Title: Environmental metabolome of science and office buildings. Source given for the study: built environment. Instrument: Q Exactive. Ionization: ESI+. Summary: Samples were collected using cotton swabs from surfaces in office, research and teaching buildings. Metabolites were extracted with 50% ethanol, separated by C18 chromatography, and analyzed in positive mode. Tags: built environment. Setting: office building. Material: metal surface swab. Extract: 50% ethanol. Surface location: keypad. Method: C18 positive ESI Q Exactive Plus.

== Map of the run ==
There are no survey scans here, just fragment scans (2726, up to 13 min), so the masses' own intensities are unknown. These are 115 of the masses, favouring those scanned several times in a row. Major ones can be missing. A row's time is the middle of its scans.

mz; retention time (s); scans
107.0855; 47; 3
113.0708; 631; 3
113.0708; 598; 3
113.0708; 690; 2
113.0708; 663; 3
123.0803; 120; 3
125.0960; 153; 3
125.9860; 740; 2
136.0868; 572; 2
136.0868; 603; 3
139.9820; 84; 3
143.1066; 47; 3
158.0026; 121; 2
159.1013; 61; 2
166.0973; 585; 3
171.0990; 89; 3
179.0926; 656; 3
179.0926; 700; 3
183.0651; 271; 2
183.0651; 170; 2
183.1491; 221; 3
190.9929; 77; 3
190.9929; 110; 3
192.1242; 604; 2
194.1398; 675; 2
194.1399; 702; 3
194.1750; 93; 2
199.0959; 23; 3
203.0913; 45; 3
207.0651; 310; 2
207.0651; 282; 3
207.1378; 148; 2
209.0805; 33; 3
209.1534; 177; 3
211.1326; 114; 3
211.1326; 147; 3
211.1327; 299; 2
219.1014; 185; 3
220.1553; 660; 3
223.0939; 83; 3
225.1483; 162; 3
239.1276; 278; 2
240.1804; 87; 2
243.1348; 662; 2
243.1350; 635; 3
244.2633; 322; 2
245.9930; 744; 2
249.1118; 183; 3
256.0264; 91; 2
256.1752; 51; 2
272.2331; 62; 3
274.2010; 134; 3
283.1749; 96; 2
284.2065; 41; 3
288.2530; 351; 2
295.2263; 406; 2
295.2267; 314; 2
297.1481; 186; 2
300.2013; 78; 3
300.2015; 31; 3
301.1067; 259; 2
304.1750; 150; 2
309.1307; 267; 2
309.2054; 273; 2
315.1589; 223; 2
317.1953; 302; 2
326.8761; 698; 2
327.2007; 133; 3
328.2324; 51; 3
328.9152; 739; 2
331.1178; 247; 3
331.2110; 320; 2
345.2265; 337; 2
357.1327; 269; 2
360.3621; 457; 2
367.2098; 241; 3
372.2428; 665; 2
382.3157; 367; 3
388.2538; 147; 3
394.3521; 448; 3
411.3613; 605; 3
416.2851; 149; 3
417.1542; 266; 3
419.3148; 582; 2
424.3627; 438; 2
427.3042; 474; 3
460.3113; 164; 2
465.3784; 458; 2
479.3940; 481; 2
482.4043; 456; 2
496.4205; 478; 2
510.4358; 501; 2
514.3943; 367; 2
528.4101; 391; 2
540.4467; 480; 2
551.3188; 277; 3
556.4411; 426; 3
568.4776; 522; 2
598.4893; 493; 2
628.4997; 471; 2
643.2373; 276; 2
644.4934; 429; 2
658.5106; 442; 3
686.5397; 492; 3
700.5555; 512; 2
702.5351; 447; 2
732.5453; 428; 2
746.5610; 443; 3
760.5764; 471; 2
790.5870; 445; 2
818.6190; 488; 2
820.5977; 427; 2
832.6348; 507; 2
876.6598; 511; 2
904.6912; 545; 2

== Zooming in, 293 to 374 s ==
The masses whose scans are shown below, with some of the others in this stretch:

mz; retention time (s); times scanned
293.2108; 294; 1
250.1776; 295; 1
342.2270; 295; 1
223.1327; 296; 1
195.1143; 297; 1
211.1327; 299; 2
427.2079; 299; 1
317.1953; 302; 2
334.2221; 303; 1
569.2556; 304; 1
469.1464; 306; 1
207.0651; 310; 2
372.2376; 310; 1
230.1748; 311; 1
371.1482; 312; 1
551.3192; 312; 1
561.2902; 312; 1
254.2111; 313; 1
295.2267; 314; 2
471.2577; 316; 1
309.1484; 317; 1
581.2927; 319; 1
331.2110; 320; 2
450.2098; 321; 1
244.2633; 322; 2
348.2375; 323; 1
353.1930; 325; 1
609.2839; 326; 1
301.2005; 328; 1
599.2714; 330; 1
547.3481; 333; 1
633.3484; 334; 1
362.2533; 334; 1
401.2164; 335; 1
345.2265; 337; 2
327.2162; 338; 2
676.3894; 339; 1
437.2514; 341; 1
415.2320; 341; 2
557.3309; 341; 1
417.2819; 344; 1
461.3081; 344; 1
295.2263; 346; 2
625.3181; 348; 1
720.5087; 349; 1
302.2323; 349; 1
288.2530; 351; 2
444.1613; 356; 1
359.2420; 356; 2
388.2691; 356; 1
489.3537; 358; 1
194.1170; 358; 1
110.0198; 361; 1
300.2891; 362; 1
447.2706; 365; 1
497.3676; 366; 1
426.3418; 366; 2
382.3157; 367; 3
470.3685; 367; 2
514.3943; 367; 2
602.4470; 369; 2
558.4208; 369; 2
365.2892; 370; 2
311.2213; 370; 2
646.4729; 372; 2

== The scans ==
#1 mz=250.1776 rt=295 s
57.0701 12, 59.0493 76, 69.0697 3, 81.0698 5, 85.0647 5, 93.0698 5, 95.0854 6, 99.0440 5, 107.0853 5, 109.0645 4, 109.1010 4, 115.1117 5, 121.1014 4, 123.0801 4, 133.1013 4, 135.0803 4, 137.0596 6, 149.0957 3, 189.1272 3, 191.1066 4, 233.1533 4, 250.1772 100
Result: [M+Na]+ of C13H25NO2; a weak lead is 13-aminotridec-8-enoic acid, NCCCCC=CCCCCCCC(=O)O or something close to it. Class: Fatty Acyls. Another ion of the same compound would help confirm this.
Assigned peaks: m/z 57.0701 C4H9+; m/z 59.0493 C3H7O+; m/z 69.0697 C5H9+; m/z 81.0698 C6H9+; m/z 85.0647 C5H9O+; m/z 93.0698 C7H9+; m/z 95.0854 C7H11+; m/z 99.0440 C5H7O2+; m/z 107.0853 C8H11+; m/z 109.0645 C7H9O+; m/z 109.1010 C8H13+; m/z 115.1117 C7H15O+; m/z 121.1014 C9H13+; m/z 123.0801 C8H11O+; m/z 133.1013 C10H13+; m/z 135.0803 C9H11O+; m/z 149.0957 C10H13O+; m/z 250.1772 C13H25NNaO2+ (precursor)

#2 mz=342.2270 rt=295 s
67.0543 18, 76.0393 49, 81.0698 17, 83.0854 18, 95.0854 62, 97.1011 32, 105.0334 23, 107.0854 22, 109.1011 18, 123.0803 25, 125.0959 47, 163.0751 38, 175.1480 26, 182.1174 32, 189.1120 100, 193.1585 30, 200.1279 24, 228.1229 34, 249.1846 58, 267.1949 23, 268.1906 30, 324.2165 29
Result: Tentatively the lipid FA 16:2;O2 amide of glycine (C18H31NO5, [M+H]+).
Assigned peaks: m/z 67.0543 C5H7+; m/z 76.0393 C2H6NO2+; m/z 81.0698 C6H9+; m/z 83.0854 C6H11+; m/z 95.0854 C7H11+; m/z 97.1011 C7H13+; m/z 105.0334 C7H5O+; m/z 107.0854 C8H11+; m/z 109.1011 C8H13+; m/z 123.0803 C8H11O+; m/z 125.0959 C8H13O+; m/z 163.0751 C10H11O2+; m/z 175.1480 C13H19+; m/z 182.1174 C10H16NO2+; m/z 189.1120 C9H17O4+; m/z 193.1585 C13H21O+; m/z 200.1279 C10H18NO3+; m/z 228.1229 C11H18NO4+; m/z 249.1846 C16H25O2+ (loss of C2H7NO3); m/z 267.1949 C16H27O3+ (loss of C2H5NO2); m/z 268.1906 C15H26NO3+ (loss of C3H6O2); m/z 324.2165 C18H30NO4+ (loss of H2O)

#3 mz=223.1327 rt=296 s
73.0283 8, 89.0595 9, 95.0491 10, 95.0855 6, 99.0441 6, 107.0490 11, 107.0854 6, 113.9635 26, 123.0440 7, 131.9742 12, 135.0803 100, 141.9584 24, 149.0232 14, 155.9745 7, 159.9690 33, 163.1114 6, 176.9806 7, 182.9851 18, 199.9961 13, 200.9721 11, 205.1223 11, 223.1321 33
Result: The ion is C13H19O3+.

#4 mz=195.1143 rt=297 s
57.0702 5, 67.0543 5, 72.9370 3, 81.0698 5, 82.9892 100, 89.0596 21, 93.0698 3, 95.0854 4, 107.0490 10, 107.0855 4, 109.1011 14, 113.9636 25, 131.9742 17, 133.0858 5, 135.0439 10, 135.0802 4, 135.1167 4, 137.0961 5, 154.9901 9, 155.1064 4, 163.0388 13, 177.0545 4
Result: Ion formula probably C8H20O3P+. This spectrum alone may not be enough to confirm it.
Assigned peaks: m/z 57.0702 C4H9+; m/z 67.0543 C5H7+; m/z 81.0698 C6H9+; m/z 82.9892 H4O3P+; m/z 95.0854 C7H11+; m/z 109.1011 C8H13+

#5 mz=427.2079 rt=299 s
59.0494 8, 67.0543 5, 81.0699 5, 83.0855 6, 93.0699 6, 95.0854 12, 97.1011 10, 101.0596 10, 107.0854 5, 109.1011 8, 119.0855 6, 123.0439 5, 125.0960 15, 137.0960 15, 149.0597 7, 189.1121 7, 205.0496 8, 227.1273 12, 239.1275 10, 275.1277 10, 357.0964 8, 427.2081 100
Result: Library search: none. Ranked ion formulas (unconfirmed): C18H36O9P+ 0.13. Low-mass fragments fit 137.0960 C9H13O+, 125.0960 C8H13O+, 123.0439 C7H7O2+, 119.0855 C9H11+, 109.1011 C8H13+, 107.0854 C8H11+, 101.0596 C5H9O2+, 97.1011 C7H13+, 95.0854 C7H11+, 93.0699 C7H9+, 83.0855 C6H11+, 81.0699 C6H9+, 67.0543 C5H7+, 59.0494 C3H7O+.

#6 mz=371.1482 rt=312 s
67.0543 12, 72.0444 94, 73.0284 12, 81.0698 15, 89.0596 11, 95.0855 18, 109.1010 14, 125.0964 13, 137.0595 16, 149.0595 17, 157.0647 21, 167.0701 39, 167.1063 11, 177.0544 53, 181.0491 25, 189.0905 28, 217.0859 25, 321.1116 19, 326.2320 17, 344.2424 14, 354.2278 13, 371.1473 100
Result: The ion is C21H23O6+.
Assigned peaks: m/z 67.0543 C5H7+; m/z 73.0284 C3H5O2+; m/z 81.0698 C6H9+; m/z 95.0855 C7H11+; m/z 109.1010 C8H13+; m/z 125.0964 C8H13O+; m/z 137.0595 C8H9O2+; m/z 149.0595 C9H9O2+; m/z 157.0647 C11H9O+; m/z 167.0701 C9H11O3+; m/z 167.1063 C10H15O2+; m/z 177.0544 C10H9O3+; m/z 181.0491 C9H9O4+; m/z 189.0905 C12H13O2+; m/z 217.0859 C13H13O3+; m/z 321.1116 C20H17O4+; m/z 371.1473 C21H23O6+ (precursor)

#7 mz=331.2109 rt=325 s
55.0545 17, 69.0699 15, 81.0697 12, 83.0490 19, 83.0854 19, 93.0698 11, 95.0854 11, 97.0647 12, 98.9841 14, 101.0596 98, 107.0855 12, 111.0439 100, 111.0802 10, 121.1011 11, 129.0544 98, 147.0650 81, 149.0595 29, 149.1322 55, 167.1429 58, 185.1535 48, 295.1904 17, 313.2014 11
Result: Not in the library, but it fragments like 3-hydroxyundecanoyl glutamic acid (CCCCCCCCC(O)CC(=O)NC(CCC(=O)O)C(=O)O) offset by -0.9952 = +CH -N. Ion C17H31O6+, neutral C17H30O6. Treat the relationship as a lead only.
Assigned peaks: m/z 55.0545 C4H7+; m/z 69.0699 C5H9+; m/z 81.0697 C6H9+; m/z 83.0490 C5H7O+; m/z 83.0854 C6H11+; m/z 93.0698 C7H9+; m/z 95.0854 C7H11+; m/z 97.0647 C6H9O+; m/z 101.0596 C5H9O2+; m/z 107.0855 C8H11+; m/z 111.0802 C7H11O+; m/z 121.1011 C9H13+; m/z 129.0544 C6H9O3+; m/z 147.0650 C6H11O4+; m/z 149.1322 C11H17+; m/z 167.1429 C11H19O+; m/z 295.1904 C17H27O4+ (loss of 2 H2O); m/z 313.2014 C17H29O5+ (loss of H2O)

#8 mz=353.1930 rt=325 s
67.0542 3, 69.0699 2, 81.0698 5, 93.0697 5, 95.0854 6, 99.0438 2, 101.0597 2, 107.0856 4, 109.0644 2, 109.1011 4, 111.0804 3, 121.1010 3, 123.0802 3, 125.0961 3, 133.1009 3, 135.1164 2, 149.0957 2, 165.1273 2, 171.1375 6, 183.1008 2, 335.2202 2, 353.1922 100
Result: The ion is C17H30NaO6+. Another ion of the same compound would help confirm this.
Assigned peaks: m/z 67.0542 C5H7+; m/z 69.0699 C5H9+; m/z 81.0698 C6H9+; m/z 93.0697 C7H9+; m/z 95.0854 C7H11+; m/z 99.0438 C5H7O2+; m/z 101.0597 C5H9O2+; m/z 107.0856 C8H11+; m/z 109.0644 C7H9O+; m/z 109.1011 C8H13+; m/z 111.0804 C7H11O+; m/z 121.1010 C9H13+; m/z 123.0802 C8H11O+; m/z 125.0961 C8H13O+; m/z 133.1009 C10H13+; m/z 135.1164 C10H15+; m/z 149.0957 C10H13O+; m/z 165.1273 C11H17O+; m/z 171.1375 C10H19O2+; m/z 183.1008 C10H15O3+; m/z 353.1922 C17H30NaO6+ (precursor)

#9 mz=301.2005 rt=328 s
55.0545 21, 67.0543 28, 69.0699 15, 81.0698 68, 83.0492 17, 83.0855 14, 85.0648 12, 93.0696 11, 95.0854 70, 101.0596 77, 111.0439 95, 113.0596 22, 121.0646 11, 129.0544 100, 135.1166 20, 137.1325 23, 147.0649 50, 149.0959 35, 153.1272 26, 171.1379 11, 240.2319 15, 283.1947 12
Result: The ion is C16H29O5+.
Assigned peaks: m/z 55.0545 C4H7+; m/z 67.0543 C5H7+; m/z 69.0699 C5H9+; m/z 81.0698 C6H9+; m/z 83.0492 C5H7O+; m/z 83.0855 C6H11+; m/z 85.0648 C5H9O+; m/z 93.0696 C7H9+; m/z 95.0854 C7H11+; m/z 101.0596 C5H9O2+; m/z 111.0439 C6H7O2+; m/z 113.0596 C6H9O2+; m/z 121.0646 C8H9O+; m/z 129.0544 C6H9O3+; m/z 135.1166 C10H15+; m/z 137.1325 C10H17+; m/z 147.0649 C6H11O4+; m/z 149.0959 C10H13O+; m/z 153.1272 C10H17O+; m/z 171.1379 C10H19O2+

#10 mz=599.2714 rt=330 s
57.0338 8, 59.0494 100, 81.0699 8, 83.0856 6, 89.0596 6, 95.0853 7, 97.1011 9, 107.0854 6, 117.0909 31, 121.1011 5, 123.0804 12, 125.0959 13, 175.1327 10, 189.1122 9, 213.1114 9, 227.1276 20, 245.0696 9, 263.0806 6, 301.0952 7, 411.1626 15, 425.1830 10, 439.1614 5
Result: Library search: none. Formula: undetermined. Low-mass fragments fit 125.0959 C8H13O+, 123.0804 C8H11O+, 121.1011 C9H13+, 117.0909 C6H13O2+, 107.0854 C8H11+, 97.1011 C7H13+, 95.0853 C7H11+, 89.0596 C4H9O2+, 83.0856 C6H11+, 81.0699 C6H9+, 59.0494 C3H7O+, 57.0338 C3H5O+.

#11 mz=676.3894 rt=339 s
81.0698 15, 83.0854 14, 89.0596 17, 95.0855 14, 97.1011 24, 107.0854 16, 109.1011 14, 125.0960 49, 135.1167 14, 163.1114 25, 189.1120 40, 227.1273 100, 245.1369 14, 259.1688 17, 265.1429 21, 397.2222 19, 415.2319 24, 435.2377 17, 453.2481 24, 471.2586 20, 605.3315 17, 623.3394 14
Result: Ion formula probably C33H58NO13+. Another ion of the same compound would help confirm this.
Assigned peaks: m/z 81.0698 C6H9+; m/z 83.0854 C6H11+; m/z 89.0596 C4H9O2+; m/z 95.0855 C7H11+; m/z 97.1011 C7H13+; m/z 107.0854 C8H11+; m/z 109.1011 C8H13+; m/z 125.0960 C8H13O+; m/z 135.1167 C10H15+; m/z 163.1114 C11H15O+; m/z 189.1120 C9H17O4+; m/z 227.1273 C12H19O4+; m/z 259.1688 C17H23O2+; m/z 265.1429 C15H21O4+; m/z 397.2222 C21H33O7+; m/z 415.2319 C21H35O8+; m/z 453.2481 C24H37O8+; m/z 471.2586 C24H39O9+; m/z 605.3315 C33H49O10+

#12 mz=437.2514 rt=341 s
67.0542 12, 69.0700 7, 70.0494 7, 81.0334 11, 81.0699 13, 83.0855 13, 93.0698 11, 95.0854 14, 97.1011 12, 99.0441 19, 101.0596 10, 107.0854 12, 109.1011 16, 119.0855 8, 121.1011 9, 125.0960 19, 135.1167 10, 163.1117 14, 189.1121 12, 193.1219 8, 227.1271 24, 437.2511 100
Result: Ion formula probably C24H37O7+. Another ion of the same compound would help confirm this.
Assigned peaks: m/z 67.0542 C5H7+; m/z 69.0700 C5H9+; m/z 81.0334 C5H5O+; m/z 81.0699 C6H9+; m/z 83.0855 C6H11+; m/z 93.0698 C7H9+; m/z 95.0854 C7H11+; m/z 97.1011 C7H13+; m/z 99.0441 C5H7O2+; m/z 101.0596 C5H9O2+; m/z 107.0854 C8H11+; m/z 109.1011 C8H13+; m/z 119.0855 C9H11+; m/z 121.1011 C9H13+; m/z 125.0960 C8H13O+; m/z 135.1167 C10H15+; m/z 163.1117 C11H15O+; m/z 189.1121 C9H17O4+; m/z 193.1219 C12H17O2+; m/z 227.1271 C12H19O4+; m/z 437.2511 C24H37O7+ (precursor)

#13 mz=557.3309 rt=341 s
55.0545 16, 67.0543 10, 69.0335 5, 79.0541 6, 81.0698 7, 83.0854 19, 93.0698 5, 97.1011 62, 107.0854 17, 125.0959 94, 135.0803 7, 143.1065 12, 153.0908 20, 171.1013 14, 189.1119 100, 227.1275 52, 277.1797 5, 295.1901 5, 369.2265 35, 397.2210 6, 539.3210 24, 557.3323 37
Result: The ion is C29H49O10+.
Assigned peaks: m/z 55.0545 C4H7+; m/z 67.0543 C5H7+; m/z 69.0335 C4H5O+; m/z 79.0541 C6H7+; m/z 81.0698 C6H9+; m/z 83.0854 C6H11+; m/z 93.0698 C7H9+; m/z 97.1011 C7H13+; m/z 107.0854 C8H11+; m/z 125.0959 C8H13O+; m/z 135.0803 C9H11O+; m/z 143.1065 C8H15O2+; m/z 153.0908 C9H13O2+; m/z 171.1013 C9H15O3+; m/z 189.1119 C9H17O4+; m/z 227.1275 C12H19O4+; m/z 277.1797 C17H25O3+; m/z 295.1901 C17H27O4+; m/z 369.2265 C20H33O6+; m/z 397.2210 C21H33O7+; m/z 539.3210 C29H47O9+ (loss of H2O); m/z 557.3323 C29H49O10+ (precursor)

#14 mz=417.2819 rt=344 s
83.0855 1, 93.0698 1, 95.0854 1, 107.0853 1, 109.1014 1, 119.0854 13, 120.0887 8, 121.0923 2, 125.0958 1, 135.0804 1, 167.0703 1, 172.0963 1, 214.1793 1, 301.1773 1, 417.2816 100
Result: C20H42NaO7+; most likely C20H42O7 as [M+Na]+. No structure assigned. Class: Organooxygen compounds. Another ion of the same compound would help confirm this.
Assigned peaks: m/z 83.0855 C6H11+; m/z 93.0698 C7H9+; m/z 95.0854 C7H11+; m/z 107.0853 C8H11+; m/z 109.1014 C8H13+; m/z 119.0854 C9H11+; m/z 125.0958 C8H13O+; m/z 135.0804 C9H11O+; m/z 417.2816 C20H42NaO7+ (precursor)

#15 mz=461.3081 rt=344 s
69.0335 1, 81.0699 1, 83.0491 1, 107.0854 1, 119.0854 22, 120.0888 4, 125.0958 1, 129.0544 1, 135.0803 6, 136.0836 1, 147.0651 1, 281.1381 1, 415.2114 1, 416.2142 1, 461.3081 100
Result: C22H46NaO8+; most likely C22H46O8 as [M+Na]+. No structure assigned. Another ion of the same compound would help confirm this.
Assigned peaks: m/z 69.0335 C4H5O+; m/z 107.0854 C8H11+; m/z 119.0854 C9H11+; m/z 135.0803 C9H11O+; m/z 461.3081 C22H46NaO8+ (precursor)

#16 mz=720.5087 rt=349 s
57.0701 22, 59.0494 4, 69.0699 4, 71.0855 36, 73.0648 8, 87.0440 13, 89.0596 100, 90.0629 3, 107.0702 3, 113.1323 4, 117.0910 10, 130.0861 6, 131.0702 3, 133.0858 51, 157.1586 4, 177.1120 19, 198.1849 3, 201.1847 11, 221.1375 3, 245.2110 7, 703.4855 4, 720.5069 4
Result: C34H74NO14+; most likely C34H70O14 as [M+NH4]+. No structure assigned. Class: Organooxygen compounds.
Assigned peaks: m/z 57.0701 C4H9+; m/z 69.0699 C5H9+; m/z 71.0855 C5H11+; m/z 73.0648 C4H9O+; m/z 87.0440 C4H7O2+; m/z 89.0596 C4H9O2+; m/z 117.0910 C6H13O2+; m/z 133.0858 C6H13O3+; m/z 177.1120 C8H17O4+; m/z 201.1847 C12H25O2+; m/z 245.2110 C14H29O3+; m/z 720.5069 C34H74NO14+ (precursor)
Structure candidates for C34H70O14 [M+NH4]+, most likely first: CCCCCCCCOCCOCCOCCOCCOCCOCCOCCOCCOCCOCCOCCOCCOCCO: 0.43; other: 0.57

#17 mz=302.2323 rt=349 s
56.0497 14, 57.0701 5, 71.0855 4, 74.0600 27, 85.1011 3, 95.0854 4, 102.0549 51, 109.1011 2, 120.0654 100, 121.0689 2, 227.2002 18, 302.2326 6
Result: C16H32NO4+; most likely C16H31NO4 as [M+H]+. No structure assigned. Class: Carboxylic acids and derivatives.
Assigned peaks: m/z 56.0497 C3H6N+; m/z 57.0701 C4H9+; m/z 74.0600 C3H8NO+; m/z 102.0549 C4H8NO2+; m/z 120.0654 C4H10NO3+; m/z 227.2002 C14H27O2+ (loss of C2H5NO2); m/z 302.2326 C16H32NO4+ (precursor)
Structure candidates for C16H31NO4 [M+H]+, most likely first: 2-[dodecanoyl(2-hydroxyethyl)amino]acetic acid, CCCCCCCCCCCC(=O)N(CCO)CC(=O)O: 0.39; Thr-C12:0, CCCCCCCCCCCC(=O)NC(C(=O)O)C(C)O: 0.09; other: 0.52

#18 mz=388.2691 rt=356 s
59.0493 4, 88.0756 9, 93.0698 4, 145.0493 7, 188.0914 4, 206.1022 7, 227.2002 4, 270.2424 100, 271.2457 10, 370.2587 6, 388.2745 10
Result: C20H38NO6+; most likely C20H37NO6 as [M+H]+. No structure assigned.
Assigned peaks: m/z 88.0756 C4H10NO+; m/z 93.0698 C7H9+; m/z 145.0493 C6H9O4+; m/z 206.1022 C8H16NO5+; m/z 227.2002 C14H27O2+; m/z 270.2424 C16H32NO2+; m/z 370.2587 C20H36NO5+ (loss of H2O)

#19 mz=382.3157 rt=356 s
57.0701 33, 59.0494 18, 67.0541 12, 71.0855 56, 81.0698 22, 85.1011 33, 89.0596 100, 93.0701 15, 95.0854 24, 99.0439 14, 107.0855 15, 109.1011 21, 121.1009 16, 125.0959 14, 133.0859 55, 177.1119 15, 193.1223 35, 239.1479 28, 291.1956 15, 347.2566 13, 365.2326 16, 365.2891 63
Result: C19H44NO6+; most likely C19H40O6 as [M+NH4]+. No structure assigned. Class: Organooxygen compounds.
Assigned peaks: m/z 57.0701 C4H9+; m/z 59.0494 C3H7O+; m/z 67.0541 C5H7+; m/z 71.0855 C5H11+; m/z 81.0698 C6H9+; m/z 85.1011 C6H13+; m/z 89.0596 C4H9O2+; m/z 93.0701 C7H9+; m/z 95.0854 C7H11+; m/z 99.0439 C5H7O2+; m/z 107.0855 C8H11+; m/z 109.1011 C8H13+; m/z 121.1009 C9H13+; m/z 125.0959 C8H13O+; m/z 133.0859 C6H13O3+; m/z 177.1119 C8H17O4+; m/z 193.1223 C12H17O2+; m/z 239.1479 C10H23O6+; m/z 365.2891 C19H41O6+ (loss of NH3)
Structure candidates for C19H40O6 [M+NH4]+, most likely first: 3,6,9,12,15-Pentaoxatetracosan-1-ol, CCCCCCCCCOCCOCCOCCOCCOCCO: 0.31; CC(C)CCCCCCOCCOCCOCCOCCOCCO: 0.06; CCC(C)CCCCCOCCOCCOCCOCCOCCO: 0.05; other: 0.58

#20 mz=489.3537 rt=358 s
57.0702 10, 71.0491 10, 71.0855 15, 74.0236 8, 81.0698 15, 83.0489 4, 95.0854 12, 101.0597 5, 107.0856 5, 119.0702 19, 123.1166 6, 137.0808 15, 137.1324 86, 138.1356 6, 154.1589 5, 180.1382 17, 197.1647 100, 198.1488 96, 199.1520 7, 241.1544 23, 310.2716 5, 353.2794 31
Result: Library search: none. Ranked ion formulas (unconfirmed): C25H49N2O7+ 0.20. Low-mass fragments fit 137.1324 C10H17+, 137.0808 C5H13O4+, 123.1166 C9H15+, 119.0702 C5H11O3+, 95.0854 C7H11+, 81.0698 C6H9+, 74.0236 C2H4NO2+, 71.0855 C5H11+, 71.0491 C4H7O+, 57.0702 C4H9+.

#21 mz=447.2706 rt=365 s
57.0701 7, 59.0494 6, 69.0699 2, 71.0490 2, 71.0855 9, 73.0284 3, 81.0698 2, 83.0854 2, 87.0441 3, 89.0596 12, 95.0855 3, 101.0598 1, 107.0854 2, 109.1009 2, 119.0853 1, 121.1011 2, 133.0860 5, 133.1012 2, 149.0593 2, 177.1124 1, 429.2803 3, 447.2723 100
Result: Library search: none. Formula: undetermined. Low-mass fragments fit 133.1012 C10H13+, 133.0860 C6H13O3+, 121.1011 C9H13+, 119.0853 C9H11+, 109.1009 C8H13+, 107.0854 C8H11+, 101.0598 C5H9O2+, 95.0855 C7H11+, 89.0596 C4H9O2+, 87.0441 C4H7O2+, 83.0854 C6H11+, 81.0698 C6H9+, 73.0284 C3H5O2+, 71.0855 C5H11+, 71.0490 C4H7O+, 69.0699 C5H9+, 59.0494 C3H7O+, 57.0701 C4H9+. Often a marker: 133.0860 (polyethylene glycol unit), 89.0596 (polyethylene glycol unit); isomers are possible.

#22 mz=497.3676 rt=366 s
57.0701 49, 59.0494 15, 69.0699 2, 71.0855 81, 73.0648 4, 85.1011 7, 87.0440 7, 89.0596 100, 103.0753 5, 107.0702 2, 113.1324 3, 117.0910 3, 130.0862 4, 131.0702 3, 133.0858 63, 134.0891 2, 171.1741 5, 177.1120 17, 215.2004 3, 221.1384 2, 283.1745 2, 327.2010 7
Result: C25H53O9+; most likely C25H52O9 as [M+H]+. No structure assigned. Class: Organooxygen compounds.
Assigned peaks: m/z 57.0701 C4H9+; m/z 59.0494 C3H7O+; m/z 71.0855 C5H11+; m/z 85.1011 C6H13+; m/z 87.0440 C4H7O2+; m/z 89.0596 C4H9O2+; m/z 103.0753 C5H11O2+; m/z 133.0858 C6H13O3+; m/z 171.1741 C11H23O+; m/z 177.1120 C8H17O4+; m/z 327.2010 C14H31O8+
Structure candidates for C25H52O9 [M+H]+, most likely first: CCCCCCCCCOCCOCCOCCOCCOCCOCCOCCOCCO: 0.43; CC(C)CCCCCCOCCOCCOCCOCCOCCOCCOCCOCCO (in silico): 0.03; other: 0.54

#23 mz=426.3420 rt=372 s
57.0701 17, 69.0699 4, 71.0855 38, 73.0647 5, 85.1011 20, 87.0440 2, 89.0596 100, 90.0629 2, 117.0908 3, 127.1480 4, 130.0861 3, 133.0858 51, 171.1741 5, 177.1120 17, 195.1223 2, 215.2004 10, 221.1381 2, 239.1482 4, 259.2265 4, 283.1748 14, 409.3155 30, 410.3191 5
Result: [M+NH4]+ of C21H44O7; a weak lead is CCCCCCCCCOCCOCCOCCOCCOCCOCCO or something close to it. Class: Organooxygen compounds.
Assigned peaks: m/z 57.0701 C4H9+; m/z 71.0855 C5H11+; m/z 73.0647 C4H9O+; m/z 85.1011 C6H13+; m/z 89.0596 C4H9O2+; m/z 133.0858 C6H13O3+; m/z 171.1741 C11H23O+; m/z 177.1120 C8H17O4+; m/z 215.2004 C13H27O2+; m/z 283.1748 C12H27O7+; m/z 409.3155 C21H45O7+ (loss of NH3)
Structure candidates for C21H44O7 [M+NH4]+, most likely first: CCCCCCCCCOCCOCCOCCOCCOCCOCCO: 0.37; CC(C)CCCCCCOCCOCCOCCOCCOCCOCCO (in silico): 0.04; other: 0.59

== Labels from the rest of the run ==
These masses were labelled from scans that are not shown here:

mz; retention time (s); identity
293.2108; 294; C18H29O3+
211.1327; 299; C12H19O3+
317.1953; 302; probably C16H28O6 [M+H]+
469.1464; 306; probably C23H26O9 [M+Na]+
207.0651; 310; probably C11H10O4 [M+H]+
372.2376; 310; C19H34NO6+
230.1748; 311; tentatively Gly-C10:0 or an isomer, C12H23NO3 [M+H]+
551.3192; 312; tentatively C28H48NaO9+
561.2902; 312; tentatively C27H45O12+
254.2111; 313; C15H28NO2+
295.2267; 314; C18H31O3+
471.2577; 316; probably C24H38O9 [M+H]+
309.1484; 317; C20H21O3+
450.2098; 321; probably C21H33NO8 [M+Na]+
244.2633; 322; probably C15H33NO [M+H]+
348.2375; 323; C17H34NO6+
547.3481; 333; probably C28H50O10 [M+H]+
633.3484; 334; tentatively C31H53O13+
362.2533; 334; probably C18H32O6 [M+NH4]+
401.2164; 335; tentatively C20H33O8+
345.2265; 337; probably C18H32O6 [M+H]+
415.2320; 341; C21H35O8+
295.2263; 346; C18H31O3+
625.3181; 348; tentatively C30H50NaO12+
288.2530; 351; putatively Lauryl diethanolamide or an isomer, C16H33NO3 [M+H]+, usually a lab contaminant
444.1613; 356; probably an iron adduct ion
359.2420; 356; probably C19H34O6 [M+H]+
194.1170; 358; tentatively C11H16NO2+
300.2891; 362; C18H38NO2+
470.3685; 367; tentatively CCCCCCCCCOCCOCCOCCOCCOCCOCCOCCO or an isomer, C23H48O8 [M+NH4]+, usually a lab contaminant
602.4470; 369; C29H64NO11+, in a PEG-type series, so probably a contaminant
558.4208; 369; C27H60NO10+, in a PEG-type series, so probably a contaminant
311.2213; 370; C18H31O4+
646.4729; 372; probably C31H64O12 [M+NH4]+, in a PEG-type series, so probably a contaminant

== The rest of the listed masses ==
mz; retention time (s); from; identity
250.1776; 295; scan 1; tentatively 13-aminotridec-8-enoic acid or an isomer, C13H25NO2 [M+Na]+
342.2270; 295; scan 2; tentatively FA 16:2;O2 amide of glycine, C18H31NO5 [M+H]+
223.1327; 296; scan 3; probably C13H19O3+
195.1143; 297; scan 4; tentatively C8H20O3P+
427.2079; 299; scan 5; unknown
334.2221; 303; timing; probably [M+NH4]+ of the molecule that gives 317.1953 (C16H28O6)
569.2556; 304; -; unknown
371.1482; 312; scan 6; C21H23O6+
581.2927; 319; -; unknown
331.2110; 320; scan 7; C17H31O6+
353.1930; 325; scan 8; probably C17H30NaO6+
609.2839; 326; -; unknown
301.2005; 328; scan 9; C16H29O5+
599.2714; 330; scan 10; unknown
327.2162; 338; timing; probably [M+H-H2O]+ of the molecule that gives 345.2265 (C18H32O6)
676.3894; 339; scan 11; tentatively C33H58NO13+
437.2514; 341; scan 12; tentatively C24H37O7+
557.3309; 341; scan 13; C29H49O10+
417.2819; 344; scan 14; probably C20H42O7 [M+Na]+
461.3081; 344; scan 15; probably C22H46O8 [M+Na]+
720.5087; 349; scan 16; probably C34H70O14 [M+NH4]+
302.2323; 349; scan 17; probably C16H31NO4 [M+H]+
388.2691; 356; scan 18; probably C20H37NO6 [M+H]+
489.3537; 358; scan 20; unknown
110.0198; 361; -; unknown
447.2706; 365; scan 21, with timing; probably [M+K]+ of the molecule that gives 426.3418 (tentatively CCCCCCCCCOCCOCCOCCOCCOCCOCCO or an isomer), usually a lab contaminant
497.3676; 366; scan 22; probably C25H52O9 [M+H]+, in a PEG-type series, so probably a contaminant
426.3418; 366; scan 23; tentatively CCCCCCCCCOCCOCCOCCOCCOCCOCCO or an isomer, C21H44O7 [M+NH4]+, usually a lab contaminant
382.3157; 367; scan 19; probably C19H40O6 [M+NH4]+, in a PEG-type series, so probably a contaminant
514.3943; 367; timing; probably [M+NH4]+ of the molecule that gives 497.3676 (C25H52O9), in a PEG-type series, so probably a contaminant
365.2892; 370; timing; probably [M+H]+ of the molecule that gives 382.3157 (C19H40O6), in a PEG-type series, so probably a contaminant

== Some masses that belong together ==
- At 302 s, 2 masses probably come from one molecule, C16H28O6: 317.1953 [M+H]+ and 334.2221 [M+NH4]+.
- At 337 s, 2 masses probably come from one molecule, C18H32O6: 345.2265 [M+H]+ and 327.2162 [M+H-H2O]+.
- At 366 s, 2 masses probably come from one molecule, C25H52O9, in a PEG-type series, so probably a contaminant: 497.3676 [M+H]+ and 514.3943 [M+NH4]+.
- At 366 s, 2 masses probably come from one molecule, tentatively CCCCCCCCCOCCOCCOCCOCCOCCOCCO or an isomer (C21H44O7), usually a lab contaminant: 426.3418 [M+NH4]+ and 447.2706 [M+K]+.
- At 367 s, 2 masses probably come from one molecule, C19H40O6, in a PEG-type series, so probably a contaminant: 382.3157 [M+NH4]+ and 365.2892 [M+H]+.